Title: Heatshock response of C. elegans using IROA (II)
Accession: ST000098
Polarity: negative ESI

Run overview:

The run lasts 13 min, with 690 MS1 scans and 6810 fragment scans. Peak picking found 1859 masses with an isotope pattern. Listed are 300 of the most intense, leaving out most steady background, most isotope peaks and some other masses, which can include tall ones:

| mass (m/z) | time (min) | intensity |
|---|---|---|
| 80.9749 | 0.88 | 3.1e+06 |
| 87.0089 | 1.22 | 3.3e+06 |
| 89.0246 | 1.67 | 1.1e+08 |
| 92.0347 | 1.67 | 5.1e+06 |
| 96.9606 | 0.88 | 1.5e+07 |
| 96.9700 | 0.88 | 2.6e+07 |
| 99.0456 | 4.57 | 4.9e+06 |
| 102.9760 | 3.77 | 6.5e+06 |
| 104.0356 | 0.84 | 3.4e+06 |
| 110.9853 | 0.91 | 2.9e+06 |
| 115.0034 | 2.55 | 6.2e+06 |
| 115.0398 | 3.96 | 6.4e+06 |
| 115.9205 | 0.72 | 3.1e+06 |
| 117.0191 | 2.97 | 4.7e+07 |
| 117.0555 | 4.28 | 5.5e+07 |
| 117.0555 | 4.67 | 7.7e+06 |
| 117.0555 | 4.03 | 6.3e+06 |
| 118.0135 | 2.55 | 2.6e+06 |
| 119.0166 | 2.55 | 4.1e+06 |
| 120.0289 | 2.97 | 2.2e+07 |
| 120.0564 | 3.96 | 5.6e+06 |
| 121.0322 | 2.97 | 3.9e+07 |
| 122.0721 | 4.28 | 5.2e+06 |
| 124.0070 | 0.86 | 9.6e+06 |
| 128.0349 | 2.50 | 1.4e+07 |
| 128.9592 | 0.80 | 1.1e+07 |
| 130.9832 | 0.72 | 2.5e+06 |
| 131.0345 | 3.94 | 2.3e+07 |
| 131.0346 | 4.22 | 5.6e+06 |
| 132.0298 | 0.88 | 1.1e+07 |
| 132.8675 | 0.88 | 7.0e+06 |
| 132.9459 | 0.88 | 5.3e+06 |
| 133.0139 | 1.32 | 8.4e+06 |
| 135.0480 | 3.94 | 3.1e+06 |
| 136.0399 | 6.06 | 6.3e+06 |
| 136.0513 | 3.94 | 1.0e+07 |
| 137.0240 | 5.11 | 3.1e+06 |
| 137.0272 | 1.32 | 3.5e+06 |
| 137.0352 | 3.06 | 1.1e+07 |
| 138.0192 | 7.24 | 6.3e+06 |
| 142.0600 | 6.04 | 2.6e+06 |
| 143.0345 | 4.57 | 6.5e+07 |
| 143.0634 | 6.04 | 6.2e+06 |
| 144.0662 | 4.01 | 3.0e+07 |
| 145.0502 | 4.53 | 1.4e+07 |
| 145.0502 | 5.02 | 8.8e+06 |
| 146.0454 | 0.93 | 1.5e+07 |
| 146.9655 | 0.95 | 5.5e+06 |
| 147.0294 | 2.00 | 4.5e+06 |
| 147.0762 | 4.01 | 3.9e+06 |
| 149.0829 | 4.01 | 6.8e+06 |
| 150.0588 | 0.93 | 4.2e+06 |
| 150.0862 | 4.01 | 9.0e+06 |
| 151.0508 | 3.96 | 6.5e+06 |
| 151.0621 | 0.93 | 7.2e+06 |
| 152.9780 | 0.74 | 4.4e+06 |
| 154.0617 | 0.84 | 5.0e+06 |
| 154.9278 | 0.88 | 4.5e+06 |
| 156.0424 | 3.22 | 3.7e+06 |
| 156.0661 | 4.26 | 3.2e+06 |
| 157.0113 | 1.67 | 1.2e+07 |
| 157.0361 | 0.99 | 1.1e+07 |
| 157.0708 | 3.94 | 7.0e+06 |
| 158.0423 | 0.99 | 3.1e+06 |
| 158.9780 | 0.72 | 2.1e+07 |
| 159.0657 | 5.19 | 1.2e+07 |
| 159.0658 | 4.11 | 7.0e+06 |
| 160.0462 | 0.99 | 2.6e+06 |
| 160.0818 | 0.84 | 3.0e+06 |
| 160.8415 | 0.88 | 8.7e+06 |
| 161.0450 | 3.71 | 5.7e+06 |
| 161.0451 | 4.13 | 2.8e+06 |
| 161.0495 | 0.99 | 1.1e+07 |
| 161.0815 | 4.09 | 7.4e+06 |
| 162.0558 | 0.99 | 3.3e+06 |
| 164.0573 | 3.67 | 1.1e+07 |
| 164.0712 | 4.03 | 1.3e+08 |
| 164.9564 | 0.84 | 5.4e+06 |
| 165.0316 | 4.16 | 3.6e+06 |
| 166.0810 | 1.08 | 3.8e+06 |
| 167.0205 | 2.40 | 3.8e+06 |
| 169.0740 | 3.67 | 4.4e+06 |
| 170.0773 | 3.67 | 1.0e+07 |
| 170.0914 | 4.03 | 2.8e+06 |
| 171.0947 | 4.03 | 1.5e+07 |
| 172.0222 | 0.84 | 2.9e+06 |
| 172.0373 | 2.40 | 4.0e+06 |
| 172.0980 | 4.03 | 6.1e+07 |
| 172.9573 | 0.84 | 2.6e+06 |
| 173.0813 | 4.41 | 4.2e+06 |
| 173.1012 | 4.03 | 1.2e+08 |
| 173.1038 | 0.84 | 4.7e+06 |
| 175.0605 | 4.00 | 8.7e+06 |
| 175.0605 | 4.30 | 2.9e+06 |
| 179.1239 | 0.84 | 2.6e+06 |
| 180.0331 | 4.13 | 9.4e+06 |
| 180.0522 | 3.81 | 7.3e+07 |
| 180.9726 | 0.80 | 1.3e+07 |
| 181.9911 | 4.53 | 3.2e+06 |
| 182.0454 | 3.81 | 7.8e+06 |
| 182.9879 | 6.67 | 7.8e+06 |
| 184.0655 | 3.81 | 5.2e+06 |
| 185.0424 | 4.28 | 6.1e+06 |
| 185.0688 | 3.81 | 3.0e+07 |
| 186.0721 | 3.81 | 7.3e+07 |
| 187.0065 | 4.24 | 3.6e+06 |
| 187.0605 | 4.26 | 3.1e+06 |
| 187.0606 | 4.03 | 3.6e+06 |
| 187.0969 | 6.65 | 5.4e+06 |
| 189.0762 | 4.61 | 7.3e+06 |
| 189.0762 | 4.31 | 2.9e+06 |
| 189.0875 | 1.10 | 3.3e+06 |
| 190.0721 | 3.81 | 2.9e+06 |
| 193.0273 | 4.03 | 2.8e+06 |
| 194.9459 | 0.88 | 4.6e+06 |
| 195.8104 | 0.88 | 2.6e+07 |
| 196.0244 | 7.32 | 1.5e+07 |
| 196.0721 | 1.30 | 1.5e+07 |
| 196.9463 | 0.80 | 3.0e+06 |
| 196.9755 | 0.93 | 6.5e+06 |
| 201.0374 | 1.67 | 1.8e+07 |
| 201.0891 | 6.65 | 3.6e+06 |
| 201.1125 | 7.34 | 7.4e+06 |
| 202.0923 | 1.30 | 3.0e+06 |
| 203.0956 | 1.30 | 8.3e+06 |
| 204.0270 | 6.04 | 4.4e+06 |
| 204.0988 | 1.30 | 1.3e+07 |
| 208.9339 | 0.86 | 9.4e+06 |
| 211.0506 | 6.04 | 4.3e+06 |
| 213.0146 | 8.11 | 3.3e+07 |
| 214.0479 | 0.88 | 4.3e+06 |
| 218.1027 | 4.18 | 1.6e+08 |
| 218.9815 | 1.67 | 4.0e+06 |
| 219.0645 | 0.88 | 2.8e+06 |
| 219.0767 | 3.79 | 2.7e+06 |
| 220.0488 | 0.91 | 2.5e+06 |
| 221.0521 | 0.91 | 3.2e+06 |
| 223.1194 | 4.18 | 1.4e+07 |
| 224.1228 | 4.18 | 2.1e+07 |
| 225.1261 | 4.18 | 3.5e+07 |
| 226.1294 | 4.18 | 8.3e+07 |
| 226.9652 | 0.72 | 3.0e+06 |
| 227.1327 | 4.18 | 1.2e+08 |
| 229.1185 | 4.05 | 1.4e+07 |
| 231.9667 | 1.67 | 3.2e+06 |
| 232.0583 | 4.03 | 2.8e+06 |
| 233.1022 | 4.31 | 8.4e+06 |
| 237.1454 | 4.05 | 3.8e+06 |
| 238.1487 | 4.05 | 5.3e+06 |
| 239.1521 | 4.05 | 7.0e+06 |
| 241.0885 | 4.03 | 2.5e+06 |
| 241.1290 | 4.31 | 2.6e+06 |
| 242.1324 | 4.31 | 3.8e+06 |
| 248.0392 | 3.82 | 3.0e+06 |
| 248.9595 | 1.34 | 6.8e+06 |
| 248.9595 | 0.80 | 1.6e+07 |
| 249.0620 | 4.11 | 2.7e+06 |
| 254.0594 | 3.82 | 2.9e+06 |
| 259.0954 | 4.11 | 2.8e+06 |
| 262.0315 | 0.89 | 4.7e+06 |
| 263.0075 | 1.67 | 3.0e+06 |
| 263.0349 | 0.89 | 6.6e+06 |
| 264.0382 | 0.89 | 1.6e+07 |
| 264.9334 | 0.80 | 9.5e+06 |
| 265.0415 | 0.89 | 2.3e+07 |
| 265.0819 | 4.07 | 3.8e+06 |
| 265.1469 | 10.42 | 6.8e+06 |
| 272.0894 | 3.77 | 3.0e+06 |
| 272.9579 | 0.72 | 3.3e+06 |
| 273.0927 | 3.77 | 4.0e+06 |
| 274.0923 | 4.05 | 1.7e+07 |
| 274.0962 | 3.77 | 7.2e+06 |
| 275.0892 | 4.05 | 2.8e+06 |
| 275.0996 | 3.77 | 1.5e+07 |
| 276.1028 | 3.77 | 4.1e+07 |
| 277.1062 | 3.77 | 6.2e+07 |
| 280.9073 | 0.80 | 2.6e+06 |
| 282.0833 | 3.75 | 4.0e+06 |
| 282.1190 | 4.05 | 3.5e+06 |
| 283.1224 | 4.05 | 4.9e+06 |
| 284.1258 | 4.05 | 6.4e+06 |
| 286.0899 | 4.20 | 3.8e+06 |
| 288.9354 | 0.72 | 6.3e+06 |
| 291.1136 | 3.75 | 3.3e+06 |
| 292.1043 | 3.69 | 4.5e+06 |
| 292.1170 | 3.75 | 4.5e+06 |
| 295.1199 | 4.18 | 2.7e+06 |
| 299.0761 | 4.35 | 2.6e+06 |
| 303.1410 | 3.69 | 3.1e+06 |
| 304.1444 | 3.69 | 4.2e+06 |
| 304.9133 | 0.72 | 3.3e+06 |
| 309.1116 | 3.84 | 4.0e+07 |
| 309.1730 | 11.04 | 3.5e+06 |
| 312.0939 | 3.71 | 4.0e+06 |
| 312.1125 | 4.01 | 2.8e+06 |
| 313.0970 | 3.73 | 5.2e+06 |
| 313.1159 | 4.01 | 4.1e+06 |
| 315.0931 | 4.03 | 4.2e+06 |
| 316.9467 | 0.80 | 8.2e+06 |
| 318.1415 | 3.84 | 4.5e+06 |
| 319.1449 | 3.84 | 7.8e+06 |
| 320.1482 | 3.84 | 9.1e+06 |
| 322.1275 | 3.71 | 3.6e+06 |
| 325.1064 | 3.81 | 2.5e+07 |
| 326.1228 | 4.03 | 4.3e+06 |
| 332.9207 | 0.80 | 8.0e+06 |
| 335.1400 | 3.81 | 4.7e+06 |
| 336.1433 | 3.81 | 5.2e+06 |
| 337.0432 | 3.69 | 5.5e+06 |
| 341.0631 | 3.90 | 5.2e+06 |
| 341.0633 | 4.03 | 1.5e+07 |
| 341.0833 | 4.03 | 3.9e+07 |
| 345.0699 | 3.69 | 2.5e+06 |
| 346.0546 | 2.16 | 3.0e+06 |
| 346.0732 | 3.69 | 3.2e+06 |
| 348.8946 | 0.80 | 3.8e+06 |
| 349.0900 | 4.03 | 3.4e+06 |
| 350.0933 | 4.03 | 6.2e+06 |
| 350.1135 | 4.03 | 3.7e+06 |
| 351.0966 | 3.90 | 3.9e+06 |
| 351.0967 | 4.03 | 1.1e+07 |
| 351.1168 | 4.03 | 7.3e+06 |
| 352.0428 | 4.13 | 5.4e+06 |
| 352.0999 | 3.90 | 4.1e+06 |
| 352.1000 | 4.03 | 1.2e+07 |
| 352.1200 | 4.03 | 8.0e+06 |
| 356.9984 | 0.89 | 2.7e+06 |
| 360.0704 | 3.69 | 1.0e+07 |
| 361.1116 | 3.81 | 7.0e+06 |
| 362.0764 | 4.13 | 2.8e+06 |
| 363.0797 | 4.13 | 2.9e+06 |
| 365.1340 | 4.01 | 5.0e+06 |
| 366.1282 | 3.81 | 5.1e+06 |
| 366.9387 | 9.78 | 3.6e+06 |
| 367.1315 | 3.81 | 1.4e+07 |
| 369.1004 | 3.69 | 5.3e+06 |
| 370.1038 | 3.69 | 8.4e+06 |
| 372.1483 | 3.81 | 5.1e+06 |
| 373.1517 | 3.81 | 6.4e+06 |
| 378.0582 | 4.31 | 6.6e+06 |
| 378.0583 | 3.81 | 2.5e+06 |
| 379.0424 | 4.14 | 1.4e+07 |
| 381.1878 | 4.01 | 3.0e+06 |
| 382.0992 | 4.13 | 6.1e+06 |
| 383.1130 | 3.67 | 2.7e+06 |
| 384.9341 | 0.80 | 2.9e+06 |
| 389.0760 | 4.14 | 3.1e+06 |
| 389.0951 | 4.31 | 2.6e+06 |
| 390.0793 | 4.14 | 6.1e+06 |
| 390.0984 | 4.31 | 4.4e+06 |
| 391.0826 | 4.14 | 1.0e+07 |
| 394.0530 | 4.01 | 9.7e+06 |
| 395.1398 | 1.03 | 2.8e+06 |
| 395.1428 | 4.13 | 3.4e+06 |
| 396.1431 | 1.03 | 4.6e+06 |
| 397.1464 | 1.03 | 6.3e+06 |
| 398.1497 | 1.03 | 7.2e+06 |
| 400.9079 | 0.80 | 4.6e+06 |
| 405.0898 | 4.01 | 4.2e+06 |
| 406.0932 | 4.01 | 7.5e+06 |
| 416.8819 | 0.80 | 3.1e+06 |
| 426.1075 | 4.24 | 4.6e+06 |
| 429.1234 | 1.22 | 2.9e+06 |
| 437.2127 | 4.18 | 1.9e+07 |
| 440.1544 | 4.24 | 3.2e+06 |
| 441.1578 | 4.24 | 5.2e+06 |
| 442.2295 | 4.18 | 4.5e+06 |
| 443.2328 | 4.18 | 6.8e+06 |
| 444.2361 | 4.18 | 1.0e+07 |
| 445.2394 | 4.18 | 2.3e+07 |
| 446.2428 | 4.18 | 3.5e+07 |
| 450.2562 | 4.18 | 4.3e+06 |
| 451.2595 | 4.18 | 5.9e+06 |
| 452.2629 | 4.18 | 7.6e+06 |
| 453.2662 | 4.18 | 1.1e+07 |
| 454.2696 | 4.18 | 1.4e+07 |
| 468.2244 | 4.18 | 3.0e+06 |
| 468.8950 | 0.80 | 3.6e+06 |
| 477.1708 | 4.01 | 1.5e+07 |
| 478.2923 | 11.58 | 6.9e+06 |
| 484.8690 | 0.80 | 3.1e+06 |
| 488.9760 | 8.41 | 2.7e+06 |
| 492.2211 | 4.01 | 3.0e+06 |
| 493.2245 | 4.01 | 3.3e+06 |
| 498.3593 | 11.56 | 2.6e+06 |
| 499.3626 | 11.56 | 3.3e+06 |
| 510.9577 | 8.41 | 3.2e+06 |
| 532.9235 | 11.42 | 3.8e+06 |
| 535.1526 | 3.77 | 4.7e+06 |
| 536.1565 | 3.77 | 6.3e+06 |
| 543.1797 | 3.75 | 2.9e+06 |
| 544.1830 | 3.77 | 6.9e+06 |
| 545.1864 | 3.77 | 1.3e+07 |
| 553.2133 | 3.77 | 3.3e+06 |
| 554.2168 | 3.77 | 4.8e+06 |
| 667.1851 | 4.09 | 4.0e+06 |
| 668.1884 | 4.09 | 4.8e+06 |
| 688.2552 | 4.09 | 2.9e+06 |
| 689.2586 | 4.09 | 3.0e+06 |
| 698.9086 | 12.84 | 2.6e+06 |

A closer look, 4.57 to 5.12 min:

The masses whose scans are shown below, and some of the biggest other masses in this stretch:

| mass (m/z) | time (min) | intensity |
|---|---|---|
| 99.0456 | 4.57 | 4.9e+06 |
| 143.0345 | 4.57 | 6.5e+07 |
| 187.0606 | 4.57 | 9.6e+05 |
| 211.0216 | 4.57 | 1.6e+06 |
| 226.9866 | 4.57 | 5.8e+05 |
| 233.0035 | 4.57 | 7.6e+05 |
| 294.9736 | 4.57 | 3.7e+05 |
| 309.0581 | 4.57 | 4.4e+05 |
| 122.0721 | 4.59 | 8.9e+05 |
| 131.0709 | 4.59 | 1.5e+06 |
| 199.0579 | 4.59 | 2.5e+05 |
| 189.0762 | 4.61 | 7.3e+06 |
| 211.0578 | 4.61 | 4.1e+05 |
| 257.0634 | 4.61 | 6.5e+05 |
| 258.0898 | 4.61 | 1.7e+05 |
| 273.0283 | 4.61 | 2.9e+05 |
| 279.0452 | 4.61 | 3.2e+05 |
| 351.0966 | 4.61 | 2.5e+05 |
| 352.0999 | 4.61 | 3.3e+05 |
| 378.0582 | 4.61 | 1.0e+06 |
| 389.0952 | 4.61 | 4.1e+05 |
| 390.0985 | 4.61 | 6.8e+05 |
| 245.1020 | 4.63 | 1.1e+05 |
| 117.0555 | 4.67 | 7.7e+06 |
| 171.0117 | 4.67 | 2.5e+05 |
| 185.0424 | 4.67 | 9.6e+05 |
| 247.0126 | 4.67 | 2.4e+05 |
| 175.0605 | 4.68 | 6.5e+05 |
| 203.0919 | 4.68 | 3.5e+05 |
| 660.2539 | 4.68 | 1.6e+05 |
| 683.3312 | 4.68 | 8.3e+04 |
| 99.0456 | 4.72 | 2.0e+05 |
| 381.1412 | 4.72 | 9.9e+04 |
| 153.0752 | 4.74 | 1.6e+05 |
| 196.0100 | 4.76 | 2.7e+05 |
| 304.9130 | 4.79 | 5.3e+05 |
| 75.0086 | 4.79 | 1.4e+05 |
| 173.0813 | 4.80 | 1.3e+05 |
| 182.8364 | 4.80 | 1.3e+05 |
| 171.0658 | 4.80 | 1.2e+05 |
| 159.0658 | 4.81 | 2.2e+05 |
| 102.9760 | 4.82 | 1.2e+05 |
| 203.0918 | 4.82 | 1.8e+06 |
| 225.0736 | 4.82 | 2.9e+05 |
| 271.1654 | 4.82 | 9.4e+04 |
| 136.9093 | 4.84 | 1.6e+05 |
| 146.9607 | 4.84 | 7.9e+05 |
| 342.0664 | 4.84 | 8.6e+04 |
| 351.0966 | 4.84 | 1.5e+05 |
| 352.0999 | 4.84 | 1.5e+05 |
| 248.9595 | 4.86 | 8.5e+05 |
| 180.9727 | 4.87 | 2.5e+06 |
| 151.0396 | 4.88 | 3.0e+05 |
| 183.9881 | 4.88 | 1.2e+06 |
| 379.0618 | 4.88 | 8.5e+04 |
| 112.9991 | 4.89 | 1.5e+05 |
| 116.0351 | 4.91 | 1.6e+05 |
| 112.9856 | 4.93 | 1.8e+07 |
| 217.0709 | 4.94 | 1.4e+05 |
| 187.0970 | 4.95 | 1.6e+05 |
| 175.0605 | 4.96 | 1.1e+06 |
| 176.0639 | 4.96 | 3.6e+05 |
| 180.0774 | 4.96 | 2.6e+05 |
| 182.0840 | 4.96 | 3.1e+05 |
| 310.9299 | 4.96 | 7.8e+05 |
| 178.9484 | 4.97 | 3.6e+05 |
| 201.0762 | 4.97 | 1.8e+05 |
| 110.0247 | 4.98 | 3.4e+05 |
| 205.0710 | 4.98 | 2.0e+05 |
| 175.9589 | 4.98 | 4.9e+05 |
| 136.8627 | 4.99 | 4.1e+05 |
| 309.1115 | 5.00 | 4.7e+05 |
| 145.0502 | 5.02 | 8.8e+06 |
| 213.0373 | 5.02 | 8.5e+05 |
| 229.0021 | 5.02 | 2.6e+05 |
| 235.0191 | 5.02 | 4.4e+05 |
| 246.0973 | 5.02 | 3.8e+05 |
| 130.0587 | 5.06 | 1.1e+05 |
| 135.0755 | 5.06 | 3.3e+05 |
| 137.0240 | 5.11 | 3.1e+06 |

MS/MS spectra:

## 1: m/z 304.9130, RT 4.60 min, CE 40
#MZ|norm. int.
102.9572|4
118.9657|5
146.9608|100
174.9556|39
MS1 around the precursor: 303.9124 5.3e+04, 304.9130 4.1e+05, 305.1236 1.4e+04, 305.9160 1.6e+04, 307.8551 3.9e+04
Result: Likely inorganic or metal-containing ion.

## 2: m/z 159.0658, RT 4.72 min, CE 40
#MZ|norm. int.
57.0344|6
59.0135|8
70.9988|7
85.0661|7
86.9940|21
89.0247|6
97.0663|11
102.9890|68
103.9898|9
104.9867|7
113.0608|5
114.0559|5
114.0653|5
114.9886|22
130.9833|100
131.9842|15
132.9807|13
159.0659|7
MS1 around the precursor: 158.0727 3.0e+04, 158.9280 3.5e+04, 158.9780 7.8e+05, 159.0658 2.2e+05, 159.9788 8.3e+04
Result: The ion is C7H11O4-. A better scan would help confirm this. Much of the strong signal is not assigned to this ion. The spectrum may be mixed.

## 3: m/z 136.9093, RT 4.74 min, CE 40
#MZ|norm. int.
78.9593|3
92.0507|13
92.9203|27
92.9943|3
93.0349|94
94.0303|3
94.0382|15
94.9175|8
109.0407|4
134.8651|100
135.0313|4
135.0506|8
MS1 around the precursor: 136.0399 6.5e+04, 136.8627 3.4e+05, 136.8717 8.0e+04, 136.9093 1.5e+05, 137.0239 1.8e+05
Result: Likely inorganic or metal-containing ion. The spectrum may be mixed.

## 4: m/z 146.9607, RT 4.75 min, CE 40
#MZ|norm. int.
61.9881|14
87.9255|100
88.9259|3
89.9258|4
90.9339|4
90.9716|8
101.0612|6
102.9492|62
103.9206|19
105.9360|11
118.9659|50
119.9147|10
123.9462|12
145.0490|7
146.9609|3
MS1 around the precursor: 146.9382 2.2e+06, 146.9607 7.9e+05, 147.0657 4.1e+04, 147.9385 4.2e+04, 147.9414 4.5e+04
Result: Likely inorganic or metal-containing ion. The spectrum may be mixed.

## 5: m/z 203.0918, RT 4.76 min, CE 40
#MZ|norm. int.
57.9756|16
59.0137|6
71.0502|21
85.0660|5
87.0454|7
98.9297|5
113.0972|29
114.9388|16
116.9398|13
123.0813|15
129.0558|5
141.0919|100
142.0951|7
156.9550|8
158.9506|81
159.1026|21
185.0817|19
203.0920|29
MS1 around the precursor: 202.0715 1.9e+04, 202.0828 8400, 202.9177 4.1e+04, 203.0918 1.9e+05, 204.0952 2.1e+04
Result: The ion is C9H15O5-.
Peak formulas, by exact mass:
  59.0137 C2H3O2-
  71.0502 C4H7O-
  85.0660 C5H9O-
  87.0454 C4H7O2-
  113.0972 C7H13O- (loss of C2H2O4)
  123.0813 C8H11O- (loss of CH4O4)
  129.0558 C6H9O3- (loss of C3H6O2)
  141.0919 C8H13O2- (loss of CH2O3)
  159.1026 C8H15O3- (loss of CO2)
  185.0817 C9H13O4- (loss of H2O)
  203.0920 C9H15O5- precursor

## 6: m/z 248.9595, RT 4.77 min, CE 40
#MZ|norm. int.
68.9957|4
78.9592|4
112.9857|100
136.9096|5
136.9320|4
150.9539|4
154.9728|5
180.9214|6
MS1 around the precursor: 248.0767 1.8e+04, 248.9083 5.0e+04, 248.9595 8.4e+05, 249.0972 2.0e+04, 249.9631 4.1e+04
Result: Likely inorganic or metal-containing ion. A better scan would help confirm this.

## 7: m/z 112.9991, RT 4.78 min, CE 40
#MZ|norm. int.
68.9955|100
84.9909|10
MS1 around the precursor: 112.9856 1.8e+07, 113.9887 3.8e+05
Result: Ion C3HN2O3-, likely [M-H]- of C3H2N2O3; structure open. Much of the strong signal is not assigned to this ion. The spectrum may be mixed.

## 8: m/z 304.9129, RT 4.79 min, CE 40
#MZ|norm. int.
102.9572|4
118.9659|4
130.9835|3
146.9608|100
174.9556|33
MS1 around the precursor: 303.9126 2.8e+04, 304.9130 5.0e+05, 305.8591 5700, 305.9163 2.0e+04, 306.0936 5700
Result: Likely inorganic or metal-containing ion.

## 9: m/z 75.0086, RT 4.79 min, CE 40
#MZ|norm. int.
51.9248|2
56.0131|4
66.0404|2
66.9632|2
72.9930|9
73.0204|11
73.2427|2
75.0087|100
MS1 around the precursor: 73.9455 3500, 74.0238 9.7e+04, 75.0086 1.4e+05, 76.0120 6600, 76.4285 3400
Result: Tentative composition C2H3O3-.

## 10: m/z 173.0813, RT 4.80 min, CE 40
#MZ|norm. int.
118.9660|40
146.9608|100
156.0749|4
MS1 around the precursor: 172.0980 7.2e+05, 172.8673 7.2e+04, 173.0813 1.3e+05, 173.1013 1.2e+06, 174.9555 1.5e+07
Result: The ion is C8H13O4-. A better scan would help confirm this. Much of the strong signal is not assigned to this ion. The spectrum may be mixed.

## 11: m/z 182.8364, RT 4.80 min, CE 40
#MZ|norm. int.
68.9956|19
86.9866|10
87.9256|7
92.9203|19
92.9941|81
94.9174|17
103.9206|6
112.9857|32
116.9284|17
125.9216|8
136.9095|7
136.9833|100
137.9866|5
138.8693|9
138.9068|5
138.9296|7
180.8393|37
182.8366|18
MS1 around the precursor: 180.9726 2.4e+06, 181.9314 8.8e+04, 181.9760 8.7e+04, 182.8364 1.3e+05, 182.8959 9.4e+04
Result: Likely inorganic or metal-containing ion. The spectrum may be mixed.

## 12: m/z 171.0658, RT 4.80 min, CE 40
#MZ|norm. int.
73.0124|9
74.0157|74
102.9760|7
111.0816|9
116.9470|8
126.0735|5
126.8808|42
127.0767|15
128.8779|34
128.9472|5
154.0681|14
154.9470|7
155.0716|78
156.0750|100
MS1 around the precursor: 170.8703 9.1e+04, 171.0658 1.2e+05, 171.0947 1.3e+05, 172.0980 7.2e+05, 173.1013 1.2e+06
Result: Unknown. The spectrum may be mixed.

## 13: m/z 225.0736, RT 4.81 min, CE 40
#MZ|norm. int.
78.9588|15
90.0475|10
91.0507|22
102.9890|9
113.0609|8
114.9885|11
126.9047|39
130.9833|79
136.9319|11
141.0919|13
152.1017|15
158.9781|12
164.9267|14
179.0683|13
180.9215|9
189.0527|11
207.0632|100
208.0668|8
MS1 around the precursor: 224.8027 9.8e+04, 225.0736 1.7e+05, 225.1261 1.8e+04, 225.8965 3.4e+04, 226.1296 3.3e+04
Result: The ion is C9H14NaO5-. Another ion of the same compound would help confirm this. Much of the strong signal is not assigned to this ion.

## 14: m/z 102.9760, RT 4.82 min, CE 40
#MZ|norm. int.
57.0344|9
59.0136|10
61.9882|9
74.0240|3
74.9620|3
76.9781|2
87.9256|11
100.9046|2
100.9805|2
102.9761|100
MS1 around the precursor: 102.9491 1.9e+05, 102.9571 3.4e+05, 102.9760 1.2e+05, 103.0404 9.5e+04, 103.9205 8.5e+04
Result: No annotation. The spectrum may be mixed.

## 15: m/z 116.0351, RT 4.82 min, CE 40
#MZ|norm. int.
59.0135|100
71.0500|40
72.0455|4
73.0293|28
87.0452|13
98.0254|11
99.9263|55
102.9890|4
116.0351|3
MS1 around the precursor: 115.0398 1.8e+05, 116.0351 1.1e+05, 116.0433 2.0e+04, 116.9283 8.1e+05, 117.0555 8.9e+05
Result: Ion C4H6NO3-, likely [M-H]- of C4H7NO3; structure open.
Peak formulas, by exact mass:
  59.0135 C2H3O2- (loss of C2H3NO)
  72.0455 C3H6NO- (loss of CO2)
  73.0293 C3H5O2- (loss of HNCO)
  98.0254 C4H4NO2- (loss of H2O)
  116.0351 C4H6NO3- precursor
Structure candidates for C4H7NO3 [M-H]-, most likely first:
  Succinamic acid, NC(=O)CCC(=O)O (0.30)
  4-hydroxy-5-methyl-1,3-oxazolidin-2-one, CC1OC(=O)NC1O (0.05)
  other (0.65)

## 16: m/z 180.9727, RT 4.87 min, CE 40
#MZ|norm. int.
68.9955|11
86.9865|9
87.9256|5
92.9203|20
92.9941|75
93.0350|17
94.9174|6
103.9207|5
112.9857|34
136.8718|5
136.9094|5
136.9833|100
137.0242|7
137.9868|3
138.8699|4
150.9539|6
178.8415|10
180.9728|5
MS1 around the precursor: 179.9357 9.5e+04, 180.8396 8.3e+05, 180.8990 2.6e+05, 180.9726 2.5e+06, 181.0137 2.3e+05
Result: Likely inorganic or metal-containing ion.

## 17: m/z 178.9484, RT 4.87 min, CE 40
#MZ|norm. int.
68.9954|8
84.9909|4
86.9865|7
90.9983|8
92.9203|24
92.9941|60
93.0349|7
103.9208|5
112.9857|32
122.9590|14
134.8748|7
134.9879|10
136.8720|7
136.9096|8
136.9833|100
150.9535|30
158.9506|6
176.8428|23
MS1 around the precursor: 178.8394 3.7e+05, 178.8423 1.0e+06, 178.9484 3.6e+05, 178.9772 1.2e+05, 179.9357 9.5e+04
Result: Likely inorganic or metal-containing ion. The spectrum may be mixed.

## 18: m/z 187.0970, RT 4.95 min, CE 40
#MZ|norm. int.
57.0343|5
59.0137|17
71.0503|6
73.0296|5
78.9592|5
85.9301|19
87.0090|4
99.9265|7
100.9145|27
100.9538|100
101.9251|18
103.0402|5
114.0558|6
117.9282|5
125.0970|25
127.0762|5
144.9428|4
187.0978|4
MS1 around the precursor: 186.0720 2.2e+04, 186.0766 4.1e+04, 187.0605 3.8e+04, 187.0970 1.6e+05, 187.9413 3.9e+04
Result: The ion is C9H15O4-. Much of the strong signal is not assigned to this ion.

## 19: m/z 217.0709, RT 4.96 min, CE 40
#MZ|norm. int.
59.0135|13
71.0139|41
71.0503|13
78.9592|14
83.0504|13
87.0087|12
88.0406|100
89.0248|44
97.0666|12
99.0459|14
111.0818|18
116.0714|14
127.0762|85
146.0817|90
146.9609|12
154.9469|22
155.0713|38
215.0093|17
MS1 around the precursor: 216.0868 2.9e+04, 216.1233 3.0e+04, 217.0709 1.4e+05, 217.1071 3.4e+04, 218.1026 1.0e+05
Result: Tentative composition C9H13O6-.
Peak formulas, by exact mass:
  59.0135 C2H3O2-
  71.0139 C3H3O2-
  71.0503 C4H7O-
  83.0504 C5H7O-
  87.0087 C3H3O3-
  89.0248 C3H5O3-
  97.0666 C6H9O-
  99.0459 C5H7O2-
  111.0818 C7H11O-
  127.0762 C7H11O2- (loss of C2H2O4)
  155.0713 C8H11O3- (loss of CH2O3)

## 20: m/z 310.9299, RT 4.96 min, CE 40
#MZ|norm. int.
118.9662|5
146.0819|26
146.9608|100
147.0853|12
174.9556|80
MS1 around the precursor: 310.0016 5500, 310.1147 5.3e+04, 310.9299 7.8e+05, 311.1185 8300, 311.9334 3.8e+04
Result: Likely inorganic or metal-containing ion.

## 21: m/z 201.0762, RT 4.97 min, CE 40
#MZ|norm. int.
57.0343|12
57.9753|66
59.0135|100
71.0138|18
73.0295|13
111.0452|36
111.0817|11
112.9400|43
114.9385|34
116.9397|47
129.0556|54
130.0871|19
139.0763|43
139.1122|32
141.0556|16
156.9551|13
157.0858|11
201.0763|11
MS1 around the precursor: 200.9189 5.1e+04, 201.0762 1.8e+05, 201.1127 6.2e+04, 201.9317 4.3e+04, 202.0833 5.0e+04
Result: The ion is C9H13O5-.
Peak formulas, by exact mass:
  57.0343 C3H5O-
  59.0135 C2H3O2-
  71.0138 C3H3O2-
  73.0295 C3H5O2-
  111.0452 C6H7O2- (loss of C3H6O3)
  111.0817 C7H11O- (loss of C2H2O4)
  129.0556 C6H9O3- (loss of C3H4O2)
  139.0763 C8H11O2- (loss of CH2O3)
  141.0556 C7H9O3- (loss of C2H4O2)
  201.0763 C9H13O5- precursor

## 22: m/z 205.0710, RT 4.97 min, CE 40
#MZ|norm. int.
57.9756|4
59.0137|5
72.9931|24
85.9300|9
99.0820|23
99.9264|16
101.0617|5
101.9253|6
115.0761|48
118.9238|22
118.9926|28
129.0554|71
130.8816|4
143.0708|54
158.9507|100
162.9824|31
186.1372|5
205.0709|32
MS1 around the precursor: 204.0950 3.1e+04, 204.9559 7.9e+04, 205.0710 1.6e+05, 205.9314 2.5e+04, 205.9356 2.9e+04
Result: The ion is C8H13O6-.
Peak formulas, by exact mass:
  59.0137 C2H3O2-
  72.9931 C2HO3-
  99.0820 C6H11O-
  101.0617 C5H9O2-
  115.0761 C6H11O2- (loss of C2H2O4)
  129.0554 C6H9O3- (loss of C2H4O3)
  143.0708 C7H11O3- (loss of CH2O3)
  205.0709 C8H13O6- precursor

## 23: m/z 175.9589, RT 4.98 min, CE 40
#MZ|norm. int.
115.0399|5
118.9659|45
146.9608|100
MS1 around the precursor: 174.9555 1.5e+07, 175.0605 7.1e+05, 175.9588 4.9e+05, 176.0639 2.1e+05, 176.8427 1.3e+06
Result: Likely inorganic or metal-containing ion.

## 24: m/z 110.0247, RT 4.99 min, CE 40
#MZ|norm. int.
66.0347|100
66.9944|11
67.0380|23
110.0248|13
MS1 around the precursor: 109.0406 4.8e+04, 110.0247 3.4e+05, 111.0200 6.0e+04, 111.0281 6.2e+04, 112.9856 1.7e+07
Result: Precursor loses CO2 to 66.0347.

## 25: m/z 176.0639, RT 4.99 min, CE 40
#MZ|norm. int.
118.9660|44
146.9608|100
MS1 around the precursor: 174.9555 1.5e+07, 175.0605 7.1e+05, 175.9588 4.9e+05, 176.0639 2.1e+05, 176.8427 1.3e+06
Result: The ion is C7H11O5-. The selected precursor is its M+1 isotope peak. The spectrum may be mixed.

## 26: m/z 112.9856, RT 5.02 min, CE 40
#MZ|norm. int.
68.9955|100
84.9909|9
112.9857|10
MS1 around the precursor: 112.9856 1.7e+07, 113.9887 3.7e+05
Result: Ion C2F3O2-, likely [M-H]- of C2HF3O2; structure open.
Peak formulas, by exact mass:
  68.9955 CF3- (loss of CO2)
  84.9909 CF3O- (loss of CO)
  112.9857 C2F3O2- precursor
Structure candidates for C2HF3O2 [M-H]-, most likely first:
  Trifluoroacetic acid, O=C(O)C(F)(F)F (0.55)
  other (0.45)

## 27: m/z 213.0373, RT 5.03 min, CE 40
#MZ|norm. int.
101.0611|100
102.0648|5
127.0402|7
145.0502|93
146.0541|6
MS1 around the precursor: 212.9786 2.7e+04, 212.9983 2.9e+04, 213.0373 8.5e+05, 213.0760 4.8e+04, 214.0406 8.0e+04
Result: The ion is C7H10NaO6-. Another ion of the same compound would help confirm this.
Peak formulas, by exact mass:
  101.0611 C5H9O2-
  127.0402 C6H7O3- (loss of CH3NaO3)
  145.0502 C6H9O4- (loss of CHNaO2)

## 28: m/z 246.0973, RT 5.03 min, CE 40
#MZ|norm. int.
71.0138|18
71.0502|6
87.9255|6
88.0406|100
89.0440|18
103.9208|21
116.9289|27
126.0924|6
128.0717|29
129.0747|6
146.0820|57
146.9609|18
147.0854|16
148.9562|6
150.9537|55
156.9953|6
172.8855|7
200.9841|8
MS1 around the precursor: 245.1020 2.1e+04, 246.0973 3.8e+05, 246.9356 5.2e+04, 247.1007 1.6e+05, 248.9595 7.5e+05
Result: No annotation.

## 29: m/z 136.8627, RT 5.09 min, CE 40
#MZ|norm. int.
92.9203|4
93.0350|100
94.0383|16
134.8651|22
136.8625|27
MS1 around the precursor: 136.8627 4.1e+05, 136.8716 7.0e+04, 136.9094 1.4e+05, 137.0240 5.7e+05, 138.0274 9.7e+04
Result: Likely inorganic or metal-containing ion. A better scan would help confirm this. The spectrum may be mixed.

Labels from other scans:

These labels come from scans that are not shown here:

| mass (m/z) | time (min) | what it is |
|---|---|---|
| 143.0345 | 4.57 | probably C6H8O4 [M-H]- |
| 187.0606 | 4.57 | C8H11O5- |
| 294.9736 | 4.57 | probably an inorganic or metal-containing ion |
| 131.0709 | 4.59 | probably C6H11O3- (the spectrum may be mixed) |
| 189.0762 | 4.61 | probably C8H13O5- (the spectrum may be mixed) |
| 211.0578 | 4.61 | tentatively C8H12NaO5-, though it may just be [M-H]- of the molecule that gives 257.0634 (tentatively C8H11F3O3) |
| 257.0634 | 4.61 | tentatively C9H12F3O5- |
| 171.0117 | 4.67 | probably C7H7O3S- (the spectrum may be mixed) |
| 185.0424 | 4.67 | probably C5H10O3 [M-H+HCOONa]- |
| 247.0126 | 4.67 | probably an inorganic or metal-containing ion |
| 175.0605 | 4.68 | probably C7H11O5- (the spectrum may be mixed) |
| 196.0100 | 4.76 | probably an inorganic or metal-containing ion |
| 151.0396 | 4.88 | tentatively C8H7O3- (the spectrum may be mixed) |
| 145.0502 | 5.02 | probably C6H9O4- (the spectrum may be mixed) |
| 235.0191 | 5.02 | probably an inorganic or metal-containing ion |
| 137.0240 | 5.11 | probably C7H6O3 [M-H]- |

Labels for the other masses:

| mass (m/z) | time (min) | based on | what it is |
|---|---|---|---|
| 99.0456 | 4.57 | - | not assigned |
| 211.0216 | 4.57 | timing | probably [M-H+HCOONa]- of the molecule that gives 143.0345 (C6H8O4) |
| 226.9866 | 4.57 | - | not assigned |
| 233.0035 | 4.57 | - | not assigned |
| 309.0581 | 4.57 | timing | probably [2M+Na-2H]- of the molecule that gives 143.0345 (C6H8O4) |
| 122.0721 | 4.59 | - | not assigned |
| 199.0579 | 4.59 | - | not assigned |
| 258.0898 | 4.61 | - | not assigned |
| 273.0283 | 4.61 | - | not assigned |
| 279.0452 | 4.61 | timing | probably [M-H+HCOONa]- of the molecule that gives 257.0634 (tentatively C8H11F3O3) |
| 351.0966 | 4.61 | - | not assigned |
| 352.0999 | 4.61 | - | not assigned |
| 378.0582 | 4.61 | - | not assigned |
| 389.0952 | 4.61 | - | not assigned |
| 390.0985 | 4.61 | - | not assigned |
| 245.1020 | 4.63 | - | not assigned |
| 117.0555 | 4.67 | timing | probably [M-H]- of the molecule that gives 185.0424 (C5H10O3) |
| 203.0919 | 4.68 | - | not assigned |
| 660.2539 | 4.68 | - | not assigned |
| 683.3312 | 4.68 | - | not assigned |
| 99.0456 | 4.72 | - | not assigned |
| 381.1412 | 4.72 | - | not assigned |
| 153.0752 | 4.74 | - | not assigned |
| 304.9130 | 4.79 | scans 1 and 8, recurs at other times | probably an inorganic or metal-containing ion (perhaps background, or a peak's tail) |
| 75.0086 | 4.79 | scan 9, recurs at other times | tentatively C2H3O3- (perhaps background, or a peak's tail) |
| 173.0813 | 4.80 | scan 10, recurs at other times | probably C8H13O4- (the spectrum may be mixed) (perhaps background, or a peak's tail) |
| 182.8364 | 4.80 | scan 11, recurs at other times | probably an inorganic or metal-containing ion (perhaps background, or a peak's tail) |
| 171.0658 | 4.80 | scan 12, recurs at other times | not assigned (perhaps background, or a peak's tail) |
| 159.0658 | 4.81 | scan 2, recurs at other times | probably C7H11O4- (the spectrum may be mixed) (perhaps background, or a peak's tail) |
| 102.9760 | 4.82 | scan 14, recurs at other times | not assigned (perhaps background, or a peak's tail) |
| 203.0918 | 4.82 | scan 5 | C9H15O5- |
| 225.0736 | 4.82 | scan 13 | probably C9H14NaO5- (the spectrum may be mixed) |
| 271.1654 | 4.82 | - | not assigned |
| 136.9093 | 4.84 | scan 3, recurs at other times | probably an inorganic or metal-containing ion (perhaps background, or a peak's tail) |
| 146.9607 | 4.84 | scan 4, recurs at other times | probably an inorganic or metal-containing ion (perhaps background, or a peak's tail) |
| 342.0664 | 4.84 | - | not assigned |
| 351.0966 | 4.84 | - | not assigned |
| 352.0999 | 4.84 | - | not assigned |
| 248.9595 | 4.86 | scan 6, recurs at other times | probably an inorganic or metal-containing ion (perhaps background, or a peak's tail) |
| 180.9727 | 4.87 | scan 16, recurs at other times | probably an inorganic or metal-containing ion (perhaps background, or a peak's tail) |
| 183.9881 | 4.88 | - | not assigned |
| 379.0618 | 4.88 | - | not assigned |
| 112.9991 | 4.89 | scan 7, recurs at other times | probably C3H2N2O3 [M-H]- (the spectrum may be mixed) (perhaps background, or a peak's tail) |
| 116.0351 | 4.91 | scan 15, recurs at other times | probably C4H7NO3 [M-H]- (perhaps background, or a peak's tail) |
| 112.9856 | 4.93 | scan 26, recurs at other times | probably C2HF3O2 [M-H]- (perhaps background, or a peak's tail) |
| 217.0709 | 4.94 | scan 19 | tentatively C9H13O6- |
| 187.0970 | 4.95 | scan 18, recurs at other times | probably C9H15O4- (the spectrum may be mixed) (perhaps background, or a peak's tail) |
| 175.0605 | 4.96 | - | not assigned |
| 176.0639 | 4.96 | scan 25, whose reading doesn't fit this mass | not assigned |
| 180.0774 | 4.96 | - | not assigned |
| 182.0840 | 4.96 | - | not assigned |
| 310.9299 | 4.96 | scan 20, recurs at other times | probably an inorganic or metal-containing ion (perhaps background, or a peak's tail) |
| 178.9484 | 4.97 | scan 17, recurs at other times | probably an inorganic or metal-containing ion (perhaps background, or a peak's tail) |
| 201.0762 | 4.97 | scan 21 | C9H13O5- |
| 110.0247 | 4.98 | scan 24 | not assigned |
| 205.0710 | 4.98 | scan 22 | C8H13O6- |
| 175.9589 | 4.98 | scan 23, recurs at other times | probably an inorganic or metal-containing ion (perhaps background, or a peak's tail) |
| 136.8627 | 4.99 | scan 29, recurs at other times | probably an inorganic or metal-containing ion (perhaps background, or a peak's tail) |
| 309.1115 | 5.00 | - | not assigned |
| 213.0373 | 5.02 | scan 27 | probably C7H10NaO6- |
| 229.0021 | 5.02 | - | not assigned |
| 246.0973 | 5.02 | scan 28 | not assigned |
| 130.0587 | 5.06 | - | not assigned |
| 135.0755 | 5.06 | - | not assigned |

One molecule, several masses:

- At 4.57 min, 3 masses probably come from one molecule, C6H8O4: 143.0345 [M-H]-, 211.0216 [M-H+HCOONa]- and 309.0581 [2M+Na-2H]-.
- At 4.61 min, 2 masses probably come from one molecule, C8H11F3O3: 257.0634 [M+HCOO]- and 279.0452 [M-H+HCOONa]-.
- At 4.67 min, 2 masses probably come from one molecule, C5H10O3: 185.0424 [M-H+HCOONa]- and 117.0555 [M-H]-.